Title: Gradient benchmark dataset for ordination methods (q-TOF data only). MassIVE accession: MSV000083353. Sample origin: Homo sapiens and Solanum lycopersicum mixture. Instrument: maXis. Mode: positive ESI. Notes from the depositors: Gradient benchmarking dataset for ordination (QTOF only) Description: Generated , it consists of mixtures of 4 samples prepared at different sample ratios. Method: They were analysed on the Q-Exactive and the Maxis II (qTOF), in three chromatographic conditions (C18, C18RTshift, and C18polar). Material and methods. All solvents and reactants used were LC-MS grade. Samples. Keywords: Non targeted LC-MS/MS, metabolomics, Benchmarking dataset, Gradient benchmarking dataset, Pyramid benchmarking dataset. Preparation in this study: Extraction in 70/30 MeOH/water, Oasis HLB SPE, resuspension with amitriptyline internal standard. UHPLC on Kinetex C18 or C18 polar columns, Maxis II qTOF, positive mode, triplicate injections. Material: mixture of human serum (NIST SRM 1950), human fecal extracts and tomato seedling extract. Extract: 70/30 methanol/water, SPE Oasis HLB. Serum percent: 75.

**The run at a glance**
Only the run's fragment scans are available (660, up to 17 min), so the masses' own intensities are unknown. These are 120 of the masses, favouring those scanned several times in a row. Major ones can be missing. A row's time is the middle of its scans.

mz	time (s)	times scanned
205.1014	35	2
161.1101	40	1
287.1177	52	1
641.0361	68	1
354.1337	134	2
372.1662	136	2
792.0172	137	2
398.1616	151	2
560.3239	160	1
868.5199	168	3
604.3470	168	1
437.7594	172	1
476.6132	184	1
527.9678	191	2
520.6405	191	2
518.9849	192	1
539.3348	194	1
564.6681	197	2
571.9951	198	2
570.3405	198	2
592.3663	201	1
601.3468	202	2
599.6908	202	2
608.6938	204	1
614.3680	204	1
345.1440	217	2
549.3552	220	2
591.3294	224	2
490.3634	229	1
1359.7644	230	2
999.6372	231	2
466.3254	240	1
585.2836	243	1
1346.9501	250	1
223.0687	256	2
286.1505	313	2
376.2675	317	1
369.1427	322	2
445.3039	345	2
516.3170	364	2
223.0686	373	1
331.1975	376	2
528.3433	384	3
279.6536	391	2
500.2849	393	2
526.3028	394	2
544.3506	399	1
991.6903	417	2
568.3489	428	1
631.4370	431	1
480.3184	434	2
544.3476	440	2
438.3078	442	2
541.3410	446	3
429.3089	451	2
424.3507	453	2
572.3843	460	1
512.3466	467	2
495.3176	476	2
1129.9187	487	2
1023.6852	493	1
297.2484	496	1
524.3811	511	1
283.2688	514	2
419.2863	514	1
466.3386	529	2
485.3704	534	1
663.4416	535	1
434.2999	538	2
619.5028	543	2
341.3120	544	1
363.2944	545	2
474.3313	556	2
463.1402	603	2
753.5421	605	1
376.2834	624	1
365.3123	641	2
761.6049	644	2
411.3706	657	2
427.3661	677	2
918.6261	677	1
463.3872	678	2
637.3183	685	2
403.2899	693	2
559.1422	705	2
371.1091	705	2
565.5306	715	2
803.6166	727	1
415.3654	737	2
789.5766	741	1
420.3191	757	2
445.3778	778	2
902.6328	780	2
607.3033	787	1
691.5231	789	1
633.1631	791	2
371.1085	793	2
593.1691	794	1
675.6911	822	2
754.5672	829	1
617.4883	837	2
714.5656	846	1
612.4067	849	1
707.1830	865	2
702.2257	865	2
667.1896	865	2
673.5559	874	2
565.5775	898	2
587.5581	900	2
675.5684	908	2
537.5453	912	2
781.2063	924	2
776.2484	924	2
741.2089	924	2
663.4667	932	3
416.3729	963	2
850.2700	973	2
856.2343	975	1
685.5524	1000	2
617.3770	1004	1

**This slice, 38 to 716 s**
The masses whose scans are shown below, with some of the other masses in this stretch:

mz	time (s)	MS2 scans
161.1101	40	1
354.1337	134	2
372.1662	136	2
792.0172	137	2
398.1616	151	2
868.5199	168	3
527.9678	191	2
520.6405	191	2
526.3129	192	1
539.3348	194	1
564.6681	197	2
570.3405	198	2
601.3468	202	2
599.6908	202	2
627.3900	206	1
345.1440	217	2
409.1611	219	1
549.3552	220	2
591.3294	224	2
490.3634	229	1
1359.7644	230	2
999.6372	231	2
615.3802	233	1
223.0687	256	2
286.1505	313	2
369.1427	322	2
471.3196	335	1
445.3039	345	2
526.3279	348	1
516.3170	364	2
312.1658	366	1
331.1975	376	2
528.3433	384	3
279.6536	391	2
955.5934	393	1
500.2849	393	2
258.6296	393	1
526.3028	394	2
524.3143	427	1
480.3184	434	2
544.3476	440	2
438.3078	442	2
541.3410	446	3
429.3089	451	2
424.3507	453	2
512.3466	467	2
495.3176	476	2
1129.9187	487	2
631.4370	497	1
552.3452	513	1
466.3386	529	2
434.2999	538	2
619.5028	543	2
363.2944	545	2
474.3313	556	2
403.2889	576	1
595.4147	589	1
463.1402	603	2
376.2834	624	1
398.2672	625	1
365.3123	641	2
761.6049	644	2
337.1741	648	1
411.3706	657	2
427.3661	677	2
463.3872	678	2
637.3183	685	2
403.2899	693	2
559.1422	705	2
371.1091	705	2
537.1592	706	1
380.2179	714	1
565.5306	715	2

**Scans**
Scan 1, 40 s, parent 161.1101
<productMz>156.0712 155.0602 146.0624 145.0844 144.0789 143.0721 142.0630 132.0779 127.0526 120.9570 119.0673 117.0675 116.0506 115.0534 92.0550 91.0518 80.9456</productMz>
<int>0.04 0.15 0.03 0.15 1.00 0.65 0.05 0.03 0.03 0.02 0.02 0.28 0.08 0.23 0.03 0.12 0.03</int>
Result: Likely Tryptamine, NCCc1c[nH]c2ccccc12 (C10H12N2, [M+H]+). (p = 0.82). Likely class: Indoles and derivatives.
Annotated peaks: m/z 115.0534 C9H7+ (CH6N2 lost); m/z 116.0506 C8H6N+ (C2H7N lost); m/z 144.0789 C10H10N+ (NH3 lost)
Chance of each structure for C10H12N2 [M+H]+: Tryptamine, NCCc1c[nH]c2ccccc12, p=0.82; something else, p=0.18

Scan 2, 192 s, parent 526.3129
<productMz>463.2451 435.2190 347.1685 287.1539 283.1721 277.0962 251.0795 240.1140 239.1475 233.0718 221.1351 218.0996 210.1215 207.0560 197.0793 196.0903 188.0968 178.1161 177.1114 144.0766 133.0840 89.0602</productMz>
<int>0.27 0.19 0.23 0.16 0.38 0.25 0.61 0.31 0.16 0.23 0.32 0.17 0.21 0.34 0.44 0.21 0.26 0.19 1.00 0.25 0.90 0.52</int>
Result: Likely formula C29H45NO6 ([M+Na]+, ion C29H45NNaO6+). This ion alone may not settle the call. (p = 0.84).
Annotated peaks: m/z 144.0766 C8H11NNa+; m/z 239.1475 C10H23O6+; m/z 283.1721 C19H23O2+

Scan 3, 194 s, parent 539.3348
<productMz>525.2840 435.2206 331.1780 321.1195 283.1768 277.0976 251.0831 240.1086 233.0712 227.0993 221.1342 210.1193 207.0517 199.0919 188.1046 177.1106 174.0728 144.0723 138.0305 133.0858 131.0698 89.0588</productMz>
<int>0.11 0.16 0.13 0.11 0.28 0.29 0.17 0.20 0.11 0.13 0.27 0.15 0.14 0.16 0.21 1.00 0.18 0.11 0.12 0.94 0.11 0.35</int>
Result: Tentative composition C31H48NaO6+. This ion alone may not settle the call. (p = 0.53).
Annotated peaks: m/z 131.0698 C6H11O3+; m/z 199.0919 C8H16NaO4+; m/z 221.1342 C17H17+

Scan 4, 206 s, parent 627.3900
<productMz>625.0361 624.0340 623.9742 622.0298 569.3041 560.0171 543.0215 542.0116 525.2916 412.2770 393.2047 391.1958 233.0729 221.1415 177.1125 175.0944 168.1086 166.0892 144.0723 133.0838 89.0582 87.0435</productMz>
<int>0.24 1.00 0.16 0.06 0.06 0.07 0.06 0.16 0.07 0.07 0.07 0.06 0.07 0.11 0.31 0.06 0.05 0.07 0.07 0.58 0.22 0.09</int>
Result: Tentative composition C30H59O13+. This scan alone may not settle the call. Some main peaks are unassigned, so the spectrum may be mixed.

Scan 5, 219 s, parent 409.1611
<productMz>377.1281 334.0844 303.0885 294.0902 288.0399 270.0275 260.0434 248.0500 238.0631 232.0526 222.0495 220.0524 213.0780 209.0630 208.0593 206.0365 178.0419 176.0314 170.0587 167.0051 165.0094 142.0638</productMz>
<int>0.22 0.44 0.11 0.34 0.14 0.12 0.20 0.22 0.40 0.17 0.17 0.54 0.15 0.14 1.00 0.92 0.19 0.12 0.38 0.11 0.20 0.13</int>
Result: Reads as metal adduct ion. (p = 0.68)

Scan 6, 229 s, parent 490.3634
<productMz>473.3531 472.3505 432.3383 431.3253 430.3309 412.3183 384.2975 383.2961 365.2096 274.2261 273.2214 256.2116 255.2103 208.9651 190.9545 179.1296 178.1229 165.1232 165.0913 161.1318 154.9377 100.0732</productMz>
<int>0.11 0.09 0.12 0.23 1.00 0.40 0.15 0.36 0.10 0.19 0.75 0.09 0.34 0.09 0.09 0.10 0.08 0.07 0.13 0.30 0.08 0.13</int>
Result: Tentative composition C30H49O5+. The selected precursor is its M+1 isotope peak. (p = 0.55)

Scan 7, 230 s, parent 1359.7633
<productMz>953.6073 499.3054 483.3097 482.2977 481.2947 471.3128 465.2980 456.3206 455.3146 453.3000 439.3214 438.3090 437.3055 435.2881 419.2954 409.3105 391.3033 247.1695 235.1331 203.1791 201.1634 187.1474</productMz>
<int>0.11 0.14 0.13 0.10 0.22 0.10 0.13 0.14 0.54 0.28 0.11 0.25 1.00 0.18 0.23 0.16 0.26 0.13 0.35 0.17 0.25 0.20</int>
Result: [M+H]+ of C72H110O24; probably Coreanoside F1, CC1CCC2(C(=O)OC3OC(CO)C(O)C(O)C3O)CCC3(C)C(=CCC4C5(C)CC(O)C(O)C(C)(C(=O)OC6C(O)CC7(C)C(CCC8(C)C7CC=C7C9C(C(=O)OC%10OC(CO)C(O)C(O)C%10O)(CCC(C)C9(C)O)CCC78C)C6(CO)C(=O)O)C5CCC43C)C2C1(C)O or a near isomer. (p = 0.84).
Annotated peaks: m/z 187.1474 C14H19+; m/z 201.1634 C15H21+; m/z 203.1791 C15H23+; m/z 235.1331 C14H19O3+; m/z 247.1695 C16H23O2+; m/z 409.3105 C28H41O2+; m/z 435.2881 C29H39O3+; m/z 453.3000 C29H41O4+; m/z 455.3146 C29H43O4+; m/z 465.2980 C30H41O4+
Chance of each structure for C72H110O24 [M+H]+: Coreanoside F1, CC1CCC2(C(=O)OC3OC(CO)C(O)C(O)C3O)CCC3(C)C(=CCC4C5(C)CC(O)C(O)C(C)(C(=O)OC6C(O)CC7(C)C(CCC8(C)C7CC=C7C9C(C(=O)OC%10OC(CO)C(O)C(O)C%10O)(CCC(C)C9(C)O)CCC78C)C6(CO)C(=O)O)C5CCC43C)C2C1(C)O, p=0.26; CC1(C)CCC2(C(=O)OC3OC(CO)C(O)C(O)C3O)CCC3(C)C(=CCC4C5(C)CC(O)C(O)C(C)(C(=O)OC6C(O)CC7(C)C(CCC8(C)C7CC=C7C9C(O)C(C)(C)CCC9(C(=O)OC9OC(CO)C(O)C(O)C9O)CCC78C)C6(CO)C(=O)O)C5CCC43C)C2C1O, p=0.07; something else, p=0.67

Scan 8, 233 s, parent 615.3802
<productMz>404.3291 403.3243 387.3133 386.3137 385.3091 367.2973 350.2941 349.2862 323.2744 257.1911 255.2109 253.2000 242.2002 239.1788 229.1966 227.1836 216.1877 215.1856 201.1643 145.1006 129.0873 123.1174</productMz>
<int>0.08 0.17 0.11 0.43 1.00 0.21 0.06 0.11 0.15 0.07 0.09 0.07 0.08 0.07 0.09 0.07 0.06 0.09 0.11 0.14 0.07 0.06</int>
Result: Likely formula C32H54O11 ([M+H]+, ion C32H55O11+). (p = 0.87).
Annotated peaks: m/z 123.1174 C9H15+; m/z 145.1006 C11H13+; m/z 201.1643 C15H21+; m/z 229.1966 C17H25+; m/z 239.1788 C18H23+; m/z 255.2109 C19H27+; m/z 257.1911 C18H25O+; m/z 323.2744 C24H35+; m/z 385.3091 C26H41O2+; m/z 403.3243 C26H43O3+

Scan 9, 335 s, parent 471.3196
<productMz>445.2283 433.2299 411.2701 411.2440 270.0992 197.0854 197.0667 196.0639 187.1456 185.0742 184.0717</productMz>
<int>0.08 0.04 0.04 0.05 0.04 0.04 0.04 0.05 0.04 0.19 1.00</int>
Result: Tentative composition C21H48N2O7P+. This ion alone may not settle the call. (p = 0.83).
Annotated peaks: m/z 184.0717 C5H15NO4P+

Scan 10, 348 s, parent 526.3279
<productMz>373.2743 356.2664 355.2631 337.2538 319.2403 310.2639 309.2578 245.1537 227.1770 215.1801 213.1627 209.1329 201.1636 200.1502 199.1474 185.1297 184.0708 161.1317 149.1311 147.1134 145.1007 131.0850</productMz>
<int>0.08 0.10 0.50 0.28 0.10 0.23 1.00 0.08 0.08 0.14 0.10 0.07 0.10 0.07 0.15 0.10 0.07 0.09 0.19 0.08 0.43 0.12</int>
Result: Tentative composition C26H50NNaO6P+. This ion alone may not settle the call. (p = 0.86).
Annotated peaks: m/z 131.0850 C10H11+; m/z 145.1007 C11H13+; m/z 209.1329 C16H17+; m/z 215.1801 C16H23+

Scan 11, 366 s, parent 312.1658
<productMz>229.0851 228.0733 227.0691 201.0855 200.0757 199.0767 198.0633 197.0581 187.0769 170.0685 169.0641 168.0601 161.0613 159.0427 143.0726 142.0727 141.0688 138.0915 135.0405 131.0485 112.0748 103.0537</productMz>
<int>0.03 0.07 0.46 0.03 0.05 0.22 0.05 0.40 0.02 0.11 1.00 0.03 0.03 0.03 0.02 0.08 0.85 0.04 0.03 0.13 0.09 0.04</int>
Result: Tentative composition C16H26NO3S+. (p = 0.63).
Annotated peaks: m/z 103.0537 C8H7+; m/z 112.0748 C6H10NO+; m/z 131.0485 C9H7O+; m/z 141.0688 C11H9+; m/z 169.0641 C12H9O+; m/z 199.0767 C10H15O2S+; m/z 200.0757 C9H14NO2S+

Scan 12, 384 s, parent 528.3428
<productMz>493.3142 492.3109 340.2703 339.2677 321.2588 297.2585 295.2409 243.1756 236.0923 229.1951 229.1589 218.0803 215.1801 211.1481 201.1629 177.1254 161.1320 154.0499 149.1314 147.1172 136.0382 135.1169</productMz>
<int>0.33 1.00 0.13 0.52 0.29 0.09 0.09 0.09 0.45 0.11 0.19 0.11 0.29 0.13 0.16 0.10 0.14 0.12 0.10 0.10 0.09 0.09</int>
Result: Tentative composition C26H52NNaO6P+. This ion alone may not settle the call. (p = 0.75).
Annotated peaks: m/z 135.1169 C10H15+; m/z 147.1172 C11H15+; m/z 154.0499 C7H8NO3+; m/z 161.1320 C12H17+; m/z 215.1801 C16H23+; m/z 229.1589 C16H21O+; m/z 243.1756 C17H23O+; m/z 295.2409 C15H36O3P+

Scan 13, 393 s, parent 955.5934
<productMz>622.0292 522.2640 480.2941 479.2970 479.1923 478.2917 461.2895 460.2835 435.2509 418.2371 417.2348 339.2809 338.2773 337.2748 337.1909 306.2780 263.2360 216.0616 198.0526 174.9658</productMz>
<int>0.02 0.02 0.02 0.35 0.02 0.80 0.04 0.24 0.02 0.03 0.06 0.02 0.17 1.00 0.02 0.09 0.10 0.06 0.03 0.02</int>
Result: Tentative composition C46H89N2O14P2+. (p = 0.82).
Annotated peaks: m/z 216.0616 C5H15NO6P+; m/z 263.2360 C18H31O+; m/z 306.2780 C20H36NO+

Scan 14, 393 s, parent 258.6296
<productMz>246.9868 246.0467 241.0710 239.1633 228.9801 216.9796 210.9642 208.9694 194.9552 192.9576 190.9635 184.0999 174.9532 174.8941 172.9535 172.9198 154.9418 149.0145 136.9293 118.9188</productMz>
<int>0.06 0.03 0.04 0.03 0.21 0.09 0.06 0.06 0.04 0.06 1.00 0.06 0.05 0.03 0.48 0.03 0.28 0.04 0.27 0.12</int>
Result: Reads as inorganic or metal-containing ion. (p = 0.80)

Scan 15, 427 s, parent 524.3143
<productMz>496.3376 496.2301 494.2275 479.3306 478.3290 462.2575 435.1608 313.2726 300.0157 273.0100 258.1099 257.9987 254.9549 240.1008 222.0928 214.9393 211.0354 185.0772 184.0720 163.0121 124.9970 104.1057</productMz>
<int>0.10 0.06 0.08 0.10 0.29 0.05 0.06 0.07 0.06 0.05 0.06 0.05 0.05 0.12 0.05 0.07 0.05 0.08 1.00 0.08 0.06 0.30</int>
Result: Tentative composition C26H48NNaO6P+. This ion alone may not settle the call. (p = 0.51).
Annotated peaks: m/z 104.1057 C5H14NO+; m/z 163.0121 C3H9NaO4P+; m/z 222.0928 C15H12NO+; m/z 313.2726 C19H37O3+

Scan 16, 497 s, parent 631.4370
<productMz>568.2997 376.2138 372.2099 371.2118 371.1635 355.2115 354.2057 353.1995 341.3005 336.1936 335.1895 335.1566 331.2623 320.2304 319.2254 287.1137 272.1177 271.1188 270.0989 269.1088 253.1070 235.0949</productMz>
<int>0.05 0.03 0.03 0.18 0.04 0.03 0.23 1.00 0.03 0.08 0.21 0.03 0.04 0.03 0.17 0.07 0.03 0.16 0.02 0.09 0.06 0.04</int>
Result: Tentative composition C36H64KO6+. This ion alone may not settle the call. (p = 0.52).
Annotated peaks: m/z 235.0949 C13H15O4+; m/z 253.1070 C13H17O5+; m/z 271.1188 C13H19O6+; m/z 319.2254 C20H31O3+; m/z 353.1995 C19H29O6+

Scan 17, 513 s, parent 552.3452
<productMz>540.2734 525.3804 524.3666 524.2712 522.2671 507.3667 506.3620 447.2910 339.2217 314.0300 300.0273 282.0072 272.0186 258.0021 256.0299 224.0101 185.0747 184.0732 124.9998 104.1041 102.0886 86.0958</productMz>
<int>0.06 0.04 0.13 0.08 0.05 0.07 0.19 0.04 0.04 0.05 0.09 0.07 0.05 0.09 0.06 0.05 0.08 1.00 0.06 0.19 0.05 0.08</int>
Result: A weak lead: LPC 22:5, C30H52NO7P, [M+H-H2O]+. (p = 0.61).
Annotated peaks: m/z 86.0958 C5H12N+; m/z 124.9998 C2H6O4P+; m/z 184.0732 C5H15NO4P+; m/z 224.0101 C9H7NO4P+

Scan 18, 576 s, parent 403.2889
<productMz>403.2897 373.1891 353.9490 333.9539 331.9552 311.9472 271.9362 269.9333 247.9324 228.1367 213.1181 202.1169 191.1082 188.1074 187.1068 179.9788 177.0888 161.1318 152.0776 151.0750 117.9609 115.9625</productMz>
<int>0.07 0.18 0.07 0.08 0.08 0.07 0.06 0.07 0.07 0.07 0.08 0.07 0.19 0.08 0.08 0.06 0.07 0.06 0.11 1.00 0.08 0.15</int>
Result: Tentative composition C25H39O4+. This scan alone may not settle the call. (p = 0.79).
Annotated peaks: m/z 151.0750 C9H11O2+; m/z 161.1318 C12H17+; m/z 177.0888 C11H13O2+; m/z 191.1082 C12H15O2+

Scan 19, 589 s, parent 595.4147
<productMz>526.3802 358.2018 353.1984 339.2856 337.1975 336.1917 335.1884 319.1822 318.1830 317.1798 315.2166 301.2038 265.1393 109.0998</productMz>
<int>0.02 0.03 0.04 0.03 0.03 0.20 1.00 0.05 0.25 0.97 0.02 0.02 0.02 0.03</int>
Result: Tentative composition C36H60KO4+. This ion alone may not settle the call. Some main peaks are unassigned, so the spectrum may be mixed.

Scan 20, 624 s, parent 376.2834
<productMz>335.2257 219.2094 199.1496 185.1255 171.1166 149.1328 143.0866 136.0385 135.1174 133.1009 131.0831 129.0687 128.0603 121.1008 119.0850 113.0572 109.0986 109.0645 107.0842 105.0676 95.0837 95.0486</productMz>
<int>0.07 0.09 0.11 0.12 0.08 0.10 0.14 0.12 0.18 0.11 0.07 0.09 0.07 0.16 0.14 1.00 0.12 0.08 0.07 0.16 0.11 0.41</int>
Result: Tentative composition C23H38NO3+. This scan alone may not settle the call. (p = 0.86).
Annotated peaks: m/z 95.0486 C6H7O+; m/z 95.0837 C7H11+; m/z 107.0842 C8H11+; m/z 109.0645 C7H9O+; m/z 119.0850 C9H11+; m/z 121.1008 C9H13+; m/z 129.0687 C10H9+; m/z 133.1009 C10H13+; m/z 135.1174 C10H15+; m/z 136.0385 C7H6NO2+; m/z 143.0866 C11H11+; m/z 149.1328 C11H17+; m/z 171.1166 C13H15+; m/z 199.1496 C15H19+; m/z 219.2094 C16H27+

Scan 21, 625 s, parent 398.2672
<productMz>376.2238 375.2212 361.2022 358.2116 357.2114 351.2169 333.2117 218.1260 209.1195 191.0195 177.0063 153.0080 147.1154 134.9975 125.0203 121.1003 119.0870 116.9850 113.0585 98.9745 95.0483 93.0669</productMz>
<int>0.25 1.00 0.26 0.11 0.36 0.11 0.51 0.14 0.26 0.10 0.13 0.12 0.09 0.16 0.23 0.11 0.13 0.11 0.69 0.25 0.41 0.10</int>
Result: Tentative composition C23H37NNaO3+. This ion alone may not settle the call. Some main peaks are unassigned, so the spectrum may be mixed.

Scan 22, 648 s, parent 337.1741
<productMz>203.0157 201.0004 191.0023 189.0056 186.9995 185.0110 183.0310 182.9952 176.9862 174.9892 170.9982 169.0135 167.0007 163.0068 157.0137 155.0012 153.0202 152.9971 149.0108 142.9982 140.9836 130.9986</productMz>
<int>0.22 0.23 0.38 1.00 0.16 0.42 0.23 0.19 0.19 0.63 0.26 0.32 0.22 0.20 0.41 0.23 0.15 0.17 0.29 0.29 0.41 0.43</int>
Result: Reads as metal adduct ion. This scan alone may not settle the call. (p = 0.64)

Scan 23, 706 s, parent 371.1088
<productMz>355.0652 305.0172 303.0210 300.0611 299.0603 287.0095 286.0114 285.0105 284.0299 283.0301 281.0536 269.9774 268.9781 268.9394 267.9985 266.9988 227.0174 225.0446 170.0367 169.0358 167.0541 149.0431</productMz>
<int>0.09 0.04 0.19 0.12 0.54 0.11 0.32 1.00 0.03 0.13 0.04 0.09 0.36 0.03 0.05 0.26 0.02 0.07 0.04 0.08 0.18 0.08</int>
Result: Reads as siloxane background ion. (p = 0.95)

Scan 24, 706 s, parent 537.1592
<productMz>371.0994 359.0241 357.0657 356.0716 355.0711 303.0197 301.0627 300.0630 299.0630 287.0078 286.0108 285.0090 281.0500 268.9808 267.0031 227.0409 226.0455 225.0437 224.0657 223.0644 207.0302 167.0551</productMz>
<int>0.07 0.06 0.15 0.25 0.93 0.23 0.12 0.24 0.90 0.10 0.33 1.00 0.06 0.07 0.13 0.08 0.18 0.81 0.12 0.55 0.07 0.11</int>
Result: Reads as siloxane background ion. (p = 0.95)

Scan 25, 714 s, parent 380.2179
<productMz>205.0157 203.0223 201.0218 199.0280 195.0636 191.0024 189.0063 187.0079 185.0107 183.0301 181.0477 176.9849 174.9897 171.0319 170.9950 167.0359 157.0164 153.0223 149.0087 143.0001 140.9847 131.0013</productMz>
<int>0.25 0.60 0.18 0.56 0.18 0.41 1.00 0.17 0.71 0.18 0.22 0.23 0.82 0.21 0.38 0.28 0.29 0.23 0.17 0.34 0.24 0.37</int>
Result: Reads as metal adduct ion. (p = 0.65)

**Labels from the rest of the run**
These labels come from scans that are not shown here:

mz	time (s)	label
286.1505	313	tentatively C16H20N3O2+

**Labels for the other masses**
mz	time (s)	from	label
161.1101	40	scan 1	likely Tryptamine, C10H12N2 [M+H]+
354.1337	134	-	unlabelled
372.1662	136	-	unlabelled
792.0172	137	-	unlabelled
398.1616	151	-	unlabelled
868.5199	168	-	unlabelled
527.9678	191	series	probably an ethoxylated polymer, in a series with steps of C2H4O
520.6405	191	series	probably an ethoxylated polymer, in a series with steps of C2H4O
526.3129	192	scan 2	probably C29H45NO6 [M+Na]+, in a PEG-type series, so probably a contaminant
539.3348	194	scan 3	tentatively C31H48NaO6+
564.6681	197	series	probably an ethoxylated polymer, in a series with steps of C2H4O
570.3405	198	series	probably an ethoxylated polymer, in a series with steps of C2H4O
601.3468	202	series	probably an ethoxylated polymer, in a series with steps of C2H4O
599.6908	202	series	probably an ethoxylated polymer, in a series with steps of C2H4O
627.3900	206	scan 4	tentatively C30H59O13+ (the spectrum may be mixed)
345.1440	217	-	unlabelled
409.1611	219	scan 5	probably a metal adduct ion
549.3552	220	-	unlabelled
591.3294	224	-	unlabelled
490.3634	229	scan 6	perhaps an isotope peak of C30H49O5+
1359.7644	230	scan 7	likely Coreanoside F1 or an isomer, C72H110O24 [M+H]+
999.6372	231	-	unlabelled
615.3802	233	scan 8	probably C32H54O11 [M+H]+
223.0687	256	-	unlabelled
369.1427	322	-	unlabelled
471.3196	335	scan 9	tentatively C21H48N2O7P+
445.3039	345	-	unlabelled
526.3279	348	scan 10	tentatively C26H50NNaO6P+
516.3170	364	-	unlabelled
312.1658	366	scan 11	tentatively C16H26NO3S+
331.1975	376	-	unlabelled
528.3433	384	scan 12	tentatively C26H52NNaO6P+
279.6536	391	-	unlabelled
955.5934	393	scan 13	tentatively C46H89N2O14P2+
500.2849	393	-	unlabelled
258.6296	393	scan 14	probably an inorganic or metal-containing ion
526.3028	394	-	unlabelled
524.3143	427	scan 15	tentatively C26H48NNaO6P+
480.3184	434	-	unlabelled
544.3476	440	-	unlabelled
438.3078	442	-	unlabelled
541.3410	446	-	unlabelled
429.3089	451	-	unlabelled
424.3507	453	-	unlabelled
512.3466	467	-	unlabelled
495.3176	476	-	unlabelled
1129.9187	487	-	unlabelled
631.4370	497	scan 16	tentatively C36H64KO6+
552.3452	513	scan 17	tentatively LPC 22:5, C30H52NO7P [M+H-H2O]+
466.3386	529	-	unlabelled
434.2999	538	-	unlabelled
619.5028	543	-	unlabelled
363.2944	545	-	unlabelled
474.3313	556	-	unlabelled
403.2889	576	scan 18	tentatively C25H39O4+
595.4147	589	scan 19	tentatively C36H60KO4+ (the spectrum may be mixed)
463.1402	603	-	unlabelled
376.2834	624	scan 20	tentatively C23H38NO3+
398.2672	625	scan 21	tentatively C23H37NNaO3+ (the spectrum may be mixed)
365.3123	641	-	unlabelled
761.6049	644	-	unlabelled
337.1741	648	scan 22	probably a metal adduct ion
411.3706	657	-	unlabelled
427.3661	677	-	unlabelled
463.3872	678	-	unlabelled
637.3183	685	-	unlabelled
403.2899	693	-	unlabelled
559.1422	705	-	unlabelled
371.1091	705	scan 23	probably a siloxane background ion
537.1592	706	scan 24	probably a siloxane background ion
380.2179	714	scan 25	probably a metal adduct ion
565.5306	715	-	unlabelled